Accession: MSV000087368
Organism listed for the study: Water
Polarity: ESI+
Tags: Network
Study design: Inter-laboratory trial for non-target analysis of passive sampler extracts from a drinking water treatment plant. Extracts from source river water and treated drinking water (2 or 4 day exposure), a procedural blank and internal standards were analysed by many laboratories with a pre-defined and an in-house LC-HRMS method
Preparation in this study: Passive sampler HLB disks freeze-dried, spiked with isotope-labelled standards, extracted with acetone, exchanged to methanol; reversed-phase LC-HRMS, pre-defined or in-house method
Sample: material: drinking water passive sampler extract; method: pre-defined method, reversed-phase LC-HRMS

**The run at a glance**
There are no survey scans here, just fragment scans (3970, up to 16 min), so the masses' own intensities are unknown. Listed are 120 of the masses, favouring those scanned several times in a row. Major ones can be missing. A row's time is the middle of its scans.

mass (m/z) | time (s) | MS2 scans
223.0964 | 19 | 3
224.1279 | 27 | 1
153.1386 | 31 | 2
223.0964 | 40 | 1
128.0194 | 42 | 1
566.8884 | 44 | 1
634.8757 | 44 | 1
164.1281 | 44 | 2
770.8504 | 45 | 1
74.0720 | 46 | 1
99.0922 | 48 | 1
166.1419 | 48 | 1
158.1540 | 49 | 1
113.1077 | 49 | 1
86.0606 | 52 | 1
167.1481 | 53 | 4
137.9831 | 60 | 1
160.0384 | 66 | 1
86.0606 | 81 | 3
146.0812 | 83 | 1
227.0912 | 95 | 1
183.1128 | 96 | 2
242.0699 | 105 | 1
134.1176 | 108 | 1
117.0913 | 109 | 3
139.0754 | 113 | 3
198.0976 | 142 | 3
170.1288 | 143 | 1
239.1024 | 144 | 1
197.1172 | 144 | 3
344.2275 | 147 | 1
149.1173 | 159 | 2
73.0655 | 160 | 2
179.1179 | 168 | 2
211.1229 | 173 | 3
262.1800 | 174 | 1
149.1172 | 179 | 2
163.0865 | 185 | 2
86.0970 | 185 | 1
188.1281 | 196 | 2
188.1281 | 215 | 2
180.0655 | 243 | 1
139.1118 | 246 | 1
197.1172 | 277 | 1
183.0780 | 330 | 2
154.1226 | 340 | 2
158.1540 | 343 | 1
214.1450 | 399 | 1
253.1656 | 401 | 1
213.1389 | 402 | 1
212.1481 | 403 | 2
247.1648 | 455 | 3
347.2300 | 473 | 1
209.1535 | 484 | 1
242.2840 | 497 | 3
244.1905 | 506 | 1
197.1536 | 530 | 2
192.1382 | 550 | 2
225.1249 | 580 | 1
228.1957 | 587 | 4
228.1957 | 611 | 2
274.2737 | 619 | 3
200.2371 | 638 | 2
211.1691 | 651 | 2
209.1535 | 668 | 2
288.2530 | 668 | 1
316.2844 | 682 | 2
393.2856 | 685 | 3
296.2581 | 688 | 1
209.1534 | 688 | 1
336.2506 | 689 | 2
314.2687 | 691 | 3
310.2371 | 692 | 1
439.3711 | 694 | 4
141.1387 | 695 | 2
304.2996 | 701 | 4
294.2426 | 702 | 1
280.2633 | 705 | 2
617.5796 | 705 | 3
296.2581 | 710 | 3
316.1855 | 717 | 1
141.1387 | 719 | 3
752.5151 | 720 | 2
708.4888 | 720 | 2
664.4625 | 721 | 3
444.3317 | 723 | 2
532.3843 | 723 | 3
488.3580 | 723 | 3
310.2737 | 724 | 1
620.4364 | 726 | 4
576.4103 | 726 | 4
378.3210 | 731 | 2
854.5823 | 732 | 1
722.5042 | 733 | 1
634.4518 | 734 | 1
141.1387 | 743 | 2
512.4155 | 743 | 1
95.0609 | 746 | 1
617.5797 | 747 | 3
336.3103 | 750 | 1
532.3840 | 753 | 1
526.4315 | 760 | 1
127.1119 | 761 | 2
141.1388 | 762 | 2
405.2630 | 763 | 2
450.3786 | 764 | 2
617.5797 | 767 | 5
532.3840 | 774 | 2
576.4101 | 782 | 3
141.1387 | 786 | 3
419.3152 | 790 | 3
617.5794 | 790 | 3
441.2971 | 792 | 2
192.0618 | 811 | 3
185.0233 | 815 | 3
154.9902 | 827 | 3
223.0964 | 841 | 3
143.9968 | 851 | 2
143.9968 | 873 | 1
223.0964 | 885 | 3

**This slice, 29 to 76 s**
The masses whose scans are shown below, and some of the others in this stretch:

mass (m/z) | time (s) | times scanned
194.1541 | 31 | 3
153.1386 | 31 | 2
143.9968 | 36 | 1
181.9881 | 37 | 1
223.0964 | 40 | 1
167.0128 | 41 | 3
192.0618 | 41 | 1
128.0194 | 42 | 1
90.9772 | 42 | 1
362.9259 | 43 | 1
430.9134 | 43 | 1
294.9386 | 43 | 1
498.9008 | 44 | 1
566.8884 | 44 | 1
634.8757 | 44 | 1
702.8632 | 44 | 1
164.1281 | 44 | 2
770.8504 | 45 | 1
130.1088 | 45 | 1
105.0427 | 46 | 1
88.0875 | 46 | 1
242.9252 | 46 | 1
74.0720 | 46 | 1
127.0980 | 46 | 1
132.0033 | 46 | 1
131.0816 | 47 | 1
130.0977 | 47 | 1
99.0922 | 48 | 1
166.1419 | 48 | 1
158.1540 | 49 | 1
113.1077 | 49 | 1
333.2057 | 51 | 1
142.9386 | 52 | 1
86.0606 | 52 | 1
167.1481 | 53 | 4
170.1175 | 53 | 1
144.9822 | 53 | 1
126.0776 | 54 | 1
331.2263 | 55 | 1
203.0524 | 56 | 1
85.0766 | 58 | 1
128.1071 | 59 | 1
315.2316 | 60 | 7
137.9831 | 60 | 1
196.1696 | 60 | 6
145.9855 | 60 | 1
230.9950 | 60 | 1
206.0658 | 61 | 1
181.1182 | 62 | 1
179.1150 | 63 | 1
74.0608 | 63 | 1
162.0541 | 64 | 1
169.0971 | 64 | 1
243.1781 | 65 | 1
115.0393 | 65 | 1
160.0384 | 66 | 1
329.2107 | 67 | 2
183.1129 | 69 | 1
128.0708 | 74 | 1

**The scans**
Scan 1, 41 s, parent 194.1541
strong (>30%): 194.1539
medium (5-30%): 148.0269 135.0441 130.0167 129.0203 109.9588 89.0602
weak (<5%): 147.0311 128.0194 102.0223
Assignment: Ion formula C12H20NO+; adduct and structure open. A better scan would help confirm this.

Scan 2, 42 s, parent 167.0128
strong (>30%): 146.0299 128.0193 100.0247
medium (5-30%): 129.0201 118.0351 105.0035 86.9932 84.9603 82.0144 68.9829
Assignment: Reads as inorganic or metal-containing ion. A better scan would help confirm this. Estimated probability 0.78.

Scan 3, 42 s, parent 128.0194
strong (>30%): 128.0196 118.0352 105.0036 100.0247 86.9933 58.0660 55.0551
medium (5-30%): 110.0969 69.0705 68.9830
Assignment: Likely magnesium adduct ion: MgC3H6NO3+. Estimated probability 0.62.

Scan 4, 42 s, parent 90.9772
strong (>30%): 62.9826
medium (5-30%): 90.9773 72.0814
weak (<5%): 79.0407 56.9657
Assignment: Reads as salt cluster ion. Estimated probability 0.80.

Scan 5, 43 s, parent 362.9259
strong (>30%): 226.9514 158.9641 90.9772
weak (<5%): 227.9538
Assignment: Reads as salt cluster ion. Estimated probability 0.80.

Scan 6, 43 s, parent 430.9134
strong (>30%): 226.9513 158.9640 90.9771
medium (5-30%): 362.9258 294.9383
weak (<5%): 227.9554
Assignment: Reads as salt cluster ion. Estimated probability 0.80.

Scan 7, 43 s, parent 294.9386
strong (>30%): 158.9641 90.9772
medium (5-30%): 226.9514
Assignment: Reads as salt cluster ion. Estimated probability 0.80.

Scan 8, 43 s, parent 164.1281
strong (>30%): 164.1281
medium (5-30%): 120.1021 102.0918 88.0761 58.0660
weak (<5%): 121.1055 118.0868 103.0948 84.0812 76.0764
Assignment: [M]+ of C7H18NO3, probably tris(2-hydroxyethyl)-methylazanium, C[N+](CCO)(CCO)CCO. Estimated probability 0.75. Likely class: Organonitrogen compounds.
Peak formulas, by exact mass:
  58.0660 = C3H8N+
  76.0764 = C3H10NO+
  88.0761 = C4H10NO+
  102.0918 = C5H12NO+
  120.1021 = C5H14NO2+
  164.1281 = C7H18NO3+ precursor
Candidates for C7H18NO3 [M]+, with the chance of each:
  tris(2-hydroxyethyl)-methylazanium, C[N+](CCO)(CCO)CCO, p=0.75
  not listed, p=0.25

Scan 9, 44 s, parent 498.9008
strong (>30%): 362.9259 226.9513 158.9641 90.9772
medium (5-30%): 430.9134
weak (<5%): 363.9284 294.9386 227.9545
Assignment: Reads as salt cluster ion. Estimated probability 0.80.

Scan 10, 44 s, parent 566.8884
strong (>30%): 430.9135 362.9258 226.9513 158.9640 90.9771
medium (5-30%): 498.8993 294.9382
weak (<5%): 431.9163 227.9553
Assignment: Reads as salt cluster ion. Estimated probability 0.80.

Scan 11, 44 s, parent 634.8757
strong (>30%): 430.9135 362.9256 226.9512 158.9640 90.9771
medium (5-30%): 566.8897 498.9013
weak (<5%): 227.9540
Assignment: Reads as salt cluster ion. Estimated probability 0.80.

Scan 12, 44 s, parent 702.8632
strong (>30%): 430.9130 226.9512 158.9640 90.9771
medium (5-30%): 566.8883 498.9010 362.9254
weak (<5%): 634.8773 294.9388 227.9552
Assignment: Reads as salt cluster ion. Estimated probability 0.89.

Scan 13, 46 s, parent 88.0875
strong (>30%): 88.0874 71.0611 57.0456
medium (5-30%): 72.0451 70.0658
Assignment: Ion formula probably C3H10N3+. Estimated probability 0.78. Likely class: Organonitrogen compounds.
Peak formulas, by exact mass:
  57.0456 = C2H5N2+
  71.0611 = C3H7N2+
  88.0874 = C3H10N3+ precursor

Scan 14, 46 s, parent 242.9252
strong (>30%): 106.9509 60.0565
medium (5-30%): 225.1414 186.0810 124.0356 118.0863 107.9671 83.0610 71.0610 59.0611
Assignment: Likely salt cluster ion: C3H3O6Na3K+. A better scan would help confirm this. Estimated probability 0.95.

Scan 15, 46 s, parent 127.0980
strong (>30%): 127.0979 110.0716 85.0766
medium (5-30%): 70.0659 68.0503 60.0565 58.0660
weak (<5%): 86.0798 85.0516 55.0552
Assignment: Likely formula C5H10N4 ([M+H]+, ion C5H11N4+). Estimated probability 0.85. Likely class: Organonitrogen compounds.
Peak formulas, by exact mass:
  58.0660 = C3H8N+
  68.0503 = C4H6N+
  70.0659 = C4H8N+
  85.0766 = C4H9N2+
  110.0716 = C5H8N3+
  127.0979 = C5H11N4+ precursor
Candidates for C5H10N4 [M+H]+, with the chance of each:
  2-(3-cyanopropyl)guanidine, N#CCCCN=C(N)N, p=0.49
  5,6-dihydro-1H-pyridazine-2-carboximidamide, N=C(N)N1C=CCCN1, p=0.04
  not listed, p=0.47

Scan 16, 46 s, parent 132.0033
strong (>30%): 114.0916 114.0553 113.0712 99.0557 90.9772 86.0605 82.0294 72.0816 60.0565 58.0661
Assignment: Unknown.

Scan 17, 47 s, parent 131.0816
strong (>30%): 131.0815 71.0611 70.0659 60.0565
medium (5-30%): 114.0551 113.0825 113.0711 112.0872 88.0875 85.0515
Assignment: Likely formula C5H10N2O2 ([M+H]+, ion C5H11N2O2+). Estimated probability 0.90.
Peak formulas, by exact mass:
  70.0659 = C4H8N+
  71.0611 = C3H7N2+
  113.0711 = C5H9N2O+
  114.0551 = C5H8NO2+
  131.0815 = C5H11N2O2+ precursor

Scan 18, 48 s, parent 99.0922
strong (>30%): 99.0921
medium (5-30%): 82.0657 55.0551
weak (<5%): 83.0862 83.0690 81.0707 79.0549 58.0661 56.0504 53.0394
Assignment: Losses from the precursor: NH3 to 82.0657. Small ions: 82.0657 C5H8N+.

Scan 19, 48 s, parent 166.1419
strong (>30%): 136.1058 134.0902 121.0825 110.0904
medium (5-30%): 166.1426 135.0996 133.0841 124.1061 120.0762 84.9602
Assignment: Losses from the precursor: CH5N to 135.0996.

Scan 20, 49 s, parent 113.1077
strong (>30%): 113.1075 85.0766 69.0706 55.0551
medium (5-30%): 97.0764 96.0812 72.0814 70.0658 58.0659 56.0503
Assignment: Likely formula C6H12N2 ([M+H]+, ion C6H13N2+). Estimated probability 0.85.
Peak formulas, by exact mass:
  55.0551 = C4H7+
  56.0503 = C3H6N+
  58.0659 = C3H8N+
  69.0706 = C5H9+
  70.0658 = C4H8N+
  72.0814 = C4H10N+
  85.0766 = C4H9N2+
  96.0812 = C6H10N+
  97.0764 = C5H9N2+
  113.1075 = C6H13N2+ precursor

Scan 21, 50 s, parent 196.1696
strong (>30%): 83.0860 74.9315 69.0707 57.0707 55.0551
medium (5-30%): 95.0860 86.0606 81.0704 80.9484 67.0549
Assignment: Ion formula C12H22NO+; adduct and structure open. Estimated probability 1.00.
Peak formulas, by exact mass:
  55.0551 = C4H7+
  57.0707 = C4H9+
  67.0549 = C5H7+
  69.0707 = C5H9+
  81.0704 = C6H9+
  83.0860 = C6H11+
  86.0606 = C4H8NO+
  95.0860 = C7H11+

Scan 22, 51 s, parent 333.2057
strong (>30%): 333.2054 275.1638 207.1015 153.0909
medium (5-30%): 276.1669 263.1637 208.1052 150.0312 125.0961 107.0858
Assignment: Likely formula C20H28O4 ([M+H]+, ion C20H29O4+). Estimated probability 0.97.
Peak formulas, by exact mass:
  107.0858 = C8H11+
  125.0961 = C8H13O+
  150.0312 = C8H6O3+•
  153.0909 = C9H13O2+
  207.1015 = C12H15O3+
  275.1638 = C17H23O3+
  333.2054 = C20H29O4+ precursor
Candidates for C20H28O4 [M+H]+, with the chance of each:
  Cannabichromanon, CCCCCc1cc(O)c2c(c1)OC(C)(C)C(CCC(C)=O)C2=O, p=0.53
  not listed, p=0.47

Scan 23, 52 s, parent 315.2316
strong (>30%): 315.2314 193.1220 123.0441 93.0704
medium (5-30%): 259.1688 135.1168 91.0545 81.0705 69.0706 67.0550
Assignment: Likely formula C21H30O2 ([M+H]+, ion C21H31O2+). Estimated probability 0.97.
Peak formulas, by exact mass:
  67.0550 = C5H7+
  69.0706 = C5H9+
  81.0705 = C6H9+
  91.0545 = C7H7+
  93.0704 = C7H9+
  123.0441 = C7H7O2+
  135.1168 = C10H15+
  193.1220 = C12H17O2+
  315.2314 = C21H31O2+ precursor
Candidates for C21H30O2 [M+H]+, with the chance of each:
  delta9-Tetrahydrocannabinol, CCCCCc1cc(O)c2c(c1)OC(C)(C)C1CCC(C)=CC21, p=0.16
  Cannabidiol, C=C(C)C1CCC(C)=CC1c1c(O)cc(CCCCC)cc1O, p=0.14
  C=C(C)C1CC(C)C=CC1c1c(O)cc(CCCCC)cc1O, p=0.04
  C=C(C)C1CCC=C(C)C1c1c(O)cc(CCCCC)cc1O, p=0.04
  not listed, p=0.62

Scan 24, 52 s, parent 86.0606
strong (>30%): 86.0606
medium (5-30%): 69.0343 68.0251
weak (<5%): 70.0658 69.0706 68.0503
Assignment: Likely formula C4H7NO ([M+H]+, ion C4H8NO+). Estimated probability 0.75.
Peak formulas, by exact mass:
  68.0503 = C4H6N+
  69.0343 = C4H5O+
  86.0606 = C4H8NO+ precursor
Candidates for C4H7NO [M+H]+, with the chance of each:
  cyclopropanecarboxamide, NC(=O)C1CC1, p=0.13
  2-Pyrrolidinone, OC1=NCCC1, p=0.07
  3-aminobut-3-enal, C=C(N)CC=O, p=0.06
  crotonoamide, CC=CC(N)=O, p=0.05
  4-methyloxetan-2-imine, CC1CC(=N)O1, p=0.04
  not listed, p=0.65

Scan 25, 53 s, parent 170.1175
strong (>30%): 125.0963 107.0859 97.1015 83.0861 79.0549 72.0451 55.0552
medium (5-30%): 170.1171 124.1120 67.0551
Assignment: Likely formula C9H15NO2 ([M+H]+, ion C9H16NO2+). Estimated probability 0.73.
Peak formulas, by exact mass:
  55.0552 = C4H7+
  67.0551 = C5H7+
  72.0451 = C3H6NO+
  79.0549 = C6H7+
  83.0861 = C6H11+
  97.1015 = C7H13+
  107.0859 = C8H11+
  124.1120 = C8H14N+
  125.0963 = C8H13O+
  170.1171 = C9H16NO2+ precursor

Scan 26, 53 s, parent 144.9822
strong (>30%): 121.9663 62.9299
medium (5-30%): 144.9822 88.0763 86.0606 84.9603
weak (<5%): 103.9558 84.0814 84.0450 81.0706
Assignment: Likely iron adduct ion: FeC3H7NO2+. A better scan would help confirm this. Estimated probability 0.95.

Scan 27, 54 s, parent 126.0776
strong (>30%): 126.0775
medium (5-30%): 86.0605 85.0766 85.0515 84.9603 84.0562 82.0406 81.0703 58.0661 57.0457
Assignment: Ion formula probably C4H8N5+. This spectrum alone may not be enough to confirm it.

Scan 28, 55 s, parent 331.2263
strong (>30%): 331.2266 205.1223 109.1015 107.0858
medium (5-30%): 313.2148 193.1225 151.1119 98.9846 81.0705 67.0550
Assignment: Ion formula C21H31O3+; adduct and structure open. Estimated probability 1.00.
Peak formulas, by exact mass:
  67.0550 = C5H7+
  81.0705 = C6H9+
  107.0858 = C8H11+
  109.1015 = C8H13+
  151.1119 = C10H15O+
  193.1225 = C12H17O2+
  205.1223 = C13H17O2+
  331.2266 = C21H31O3+ precursor

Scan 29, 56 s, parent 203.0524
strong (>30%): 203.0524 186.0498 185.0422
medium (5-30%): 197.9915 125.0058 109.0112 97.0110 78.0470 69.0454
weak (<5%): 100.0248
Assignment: [M+H]+ of C12H10OS; best candidate, uncertain: Diphenylsulfoxide, [O-][S+](c1ccccc1)c1ccccc1. Estimated probability 0.57. Likely class: Benzene and substituted derivatives.
Peak formulas, by exact mass:
  78.0470 = C6H6+•
  97.0110 = C5H5S+
  109.0112 = C6H5S+
  125.0058 = C6H5OS+
  185.0422 = C12H9S+
  186.0498 = C12H10S+•
  203.0524 = C12H11OS+ precursor
Candidates for C12H10OS [M+H]+, with the chance of each:
  Diphenylsulfoxide, [O-][S+](c1ccccc1)c1ccccc1, p=0.57
  not listed, p=0.43

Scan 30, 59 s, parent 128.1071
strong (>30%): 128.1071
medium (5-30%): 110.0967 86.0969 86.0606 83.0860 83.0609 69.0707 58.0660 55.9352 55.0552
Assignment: Ion formula C7H14NO+; adduct and structure open. Estimated probability 0.99.
Peak formulas, by exact mass:
  55.0552 = C4H7+
  58.0660 = C3H8N+
  69.0707 = C5H9+
  83.0860 = C6H11+
  86.0606 = C4H8NO+
  86.0969 = C5H12N+
  110.0967 = C7H12N+
  128.1071 = C7H14NO+ precursor

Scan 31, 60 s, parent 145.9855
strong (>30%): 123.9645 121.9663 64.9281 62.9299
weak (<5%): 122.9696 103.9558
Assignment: Reads as inorganic or metal-containing ion. Estimated probability 0.80.

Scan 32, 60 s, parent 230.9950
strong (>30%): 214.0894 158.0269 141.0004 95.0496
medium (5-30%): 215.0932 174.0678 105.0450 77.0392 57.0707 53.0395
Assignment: Small ions: 95.0496 C6H7O+.

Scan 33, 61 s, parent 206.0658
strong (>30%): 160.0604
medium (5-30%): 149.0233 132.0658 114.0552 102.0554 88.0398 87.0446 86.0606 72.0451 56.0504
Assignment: Likely formula C7H11NO6 ([M+H]+, ion C7H12NO6+). Estimated probability 0.98. Likely class: Carboxylic acids and derivatives.
Peak formulas, by exact mass:
  56.0504 = C3H6N+
  72.0451 = C3H6NO+
  86.0606 = C4H8NO+
  87.0446 = C4H7O2+
  88.0398 = C3H6NO2+
  102.0554 = C4H8NO2+
  114.0552 = C5H8NO2+
  132.0658 = C5H10NO3+
  160.0604 = C6H10NO4+
Candidates for C7H11NO6 [M+H]+, with the chance of each:
  2-[bis(carboxymethyl)amino]propanoic acid, CC(C(=O)O)N(CC(=O)O)CC(=O)O, p=0.18
  CC(=CN(CC(=O)O)CC(=O)O)OO, p=0.04
  not listed, p=0.78

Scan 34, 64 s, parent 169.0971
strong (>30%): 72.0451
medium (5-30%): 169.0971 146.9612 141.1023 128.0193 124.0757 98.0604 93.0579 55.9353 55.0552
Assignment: Ion formula C8H13N2O2+; adduct and structure open. Estimated probability 0.99.
Peak formulas, by exact mass:
  55.0552 = C4H7+
  72.0451 = C3H6NO+
  98.0604 = C5H8NO+
  124.0757 = C7H10NO+
  141.1023 = C7H13N2O+
  169.0971 = C8H13N2O2+ precursor

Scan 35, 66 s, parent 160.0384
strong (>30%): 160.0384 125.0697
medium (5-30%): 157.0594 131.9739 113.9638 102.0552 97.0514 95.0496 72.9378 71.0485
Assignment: Small ions: 97.0514 C3H5N4+, 95.0496 C6H7O+.

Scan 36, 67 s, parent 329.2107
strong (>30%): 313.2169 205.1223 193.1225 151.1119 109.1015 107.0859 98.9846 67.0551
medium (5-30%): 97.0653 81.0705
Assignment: Ion formula C21H29O3+; adduct and structure open. Estimated probability 0.98.
Peak formulas, by exact mass:
  67.0551 = C5H7+
  81.0705 = C6H9+
  97.0653 = C6H9O+
  107.0859 = C8H11+
  109.1015 = C8H13+
  151.1119 = C10H15O+
  193.1225 = C12H17O2+
  205.1223 = C13H17O2+

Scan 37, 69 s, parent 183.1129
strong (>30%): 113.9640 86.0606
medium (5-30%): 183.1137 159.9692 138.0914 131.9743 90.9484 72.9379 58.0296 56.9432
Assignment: Ion formula probably C9H15N2O2+.

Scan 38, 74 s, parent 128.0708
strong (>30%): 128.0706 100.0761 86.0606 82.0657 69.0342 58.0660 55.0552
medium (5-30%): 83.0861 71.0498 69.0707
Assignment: Likely formula C6H9NO2 ([M+H]+, ion C6H10NO2+). Estimated probability 0.77.
Peak formulas, by exact mass:
  55.0552 = C4H7+
  58.0660 = C3H8N+
  69.0342 = C4H5O+
  69.0707 = C5H9+
  71.0498 = C4H7O+
  82.0657 = C5H8N+
  86.0606 = C4H8NO+
  100.0761 = C5H10NO+
  128.0706 = C6H10NO2+ precursor

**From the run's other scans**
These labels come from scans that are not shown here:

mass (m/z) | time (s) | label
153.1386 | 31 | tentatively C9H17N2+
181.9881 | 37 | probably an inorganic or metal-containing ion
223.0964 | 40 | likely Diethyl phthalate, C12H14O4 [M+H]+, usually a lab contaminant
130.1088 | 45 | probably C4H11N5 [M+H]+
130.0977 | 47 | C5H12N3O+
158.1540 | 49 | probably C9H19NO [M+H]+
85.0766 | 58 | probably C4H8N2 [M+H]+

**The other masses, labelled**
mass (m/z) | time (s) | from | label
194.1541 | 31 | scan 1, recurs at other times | probably C12H20NO+ (perhaps background, or a peak's tail)
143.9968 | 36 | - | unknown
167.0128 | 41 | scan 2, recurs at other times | probably an inorganic or metal-containing ion (perhaps background, or a peak's tail)
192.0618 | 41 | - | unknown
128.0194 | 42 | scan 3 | probably a magnesium adduct ion
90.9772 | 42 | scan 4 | probably a salt cluster ion
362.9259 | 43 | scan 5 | probably a salt cluster ion
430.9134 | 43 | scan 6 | probably a salt cluster ion
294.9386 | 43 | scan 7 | probably a salt cluster ion
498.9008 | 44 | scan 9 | probably a salt cluster ion
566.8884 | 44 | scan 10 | probably a salt cluster ion
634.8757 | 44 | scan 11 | probably a salt cluster ion
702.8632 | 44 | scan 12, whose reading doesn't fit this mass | unknown
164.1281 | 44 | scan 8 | likely tris(2-hydroxyethyl)-methylazanium, C7H18NO3 [M]+, usually a lab contaminant
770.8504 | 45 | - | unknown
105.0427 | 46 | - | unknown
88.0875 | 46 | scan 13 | tentatively C3H10N3+
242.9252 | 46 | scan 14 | probably a salt cluster ion
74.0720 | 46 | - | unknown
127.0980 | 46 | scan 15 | probably C5H10N4 [M+H]+
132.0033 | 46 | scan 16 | unknown
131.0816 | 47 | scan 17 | probably C5H10N2O2 [M+H]+
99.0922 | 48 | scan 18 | unknown
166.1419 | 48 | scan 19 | unknown
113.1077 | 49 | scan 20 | probably C6H12N2 [M+H]+
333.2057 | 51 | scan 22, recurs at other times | probably C20H28O4 [M+H]+ (perhaps background, or a peak's tail)
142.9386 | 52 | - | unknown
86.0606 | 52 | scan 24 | probably C4H7NO [M+H]+
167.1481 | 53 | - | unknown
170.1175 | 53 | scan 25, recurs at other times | probably C9H15NO2 [M+H]+ (perhaps background, or a peak's tail)
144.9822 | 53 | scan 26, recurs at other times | probably an iron adduct ion (perhaps background, or a peak's tail)
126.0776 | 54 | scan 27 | tentatively C4H8N5+
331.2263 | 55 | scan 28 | C21H31O3+
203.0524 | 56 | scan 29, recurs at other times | tentatively Diphenylsulfoxide, C12H10OS [M+H]+, usually a lab contaminant (perhaps background, or a peak's tail)
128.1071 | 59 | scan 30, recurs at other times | C7H14NO+ (perhaps background, or a peak's tail)
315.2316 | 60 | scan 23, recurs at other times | probably C21H30O2 [M+H]+ (perhaps background, or a peak's tail)
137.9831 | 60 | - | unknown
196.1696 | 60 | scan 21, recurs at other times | C12H22NO+ (perhaps background, or a peak's tail)
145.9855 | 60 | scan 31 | probably an inorganic or metal-containing ion
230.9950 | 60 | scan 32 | unknown
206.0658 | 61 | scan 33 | probably C7H11NO6 [M+H]+
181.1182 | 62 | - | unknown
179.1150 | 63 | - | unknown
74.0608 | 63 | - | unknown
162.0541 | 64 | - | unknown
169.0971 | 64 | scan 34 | C8H13N2O2+
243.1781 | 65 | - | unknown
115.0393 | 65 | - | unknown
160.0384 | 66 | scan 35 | unknown
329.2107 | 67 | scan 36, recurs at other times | C21H29O3+ (perhaps background, or a peak's tail)
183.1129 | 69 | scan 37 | tentatively C9H15N2O2+
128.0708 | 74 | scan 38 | probably C6H9NO2 [M+H]+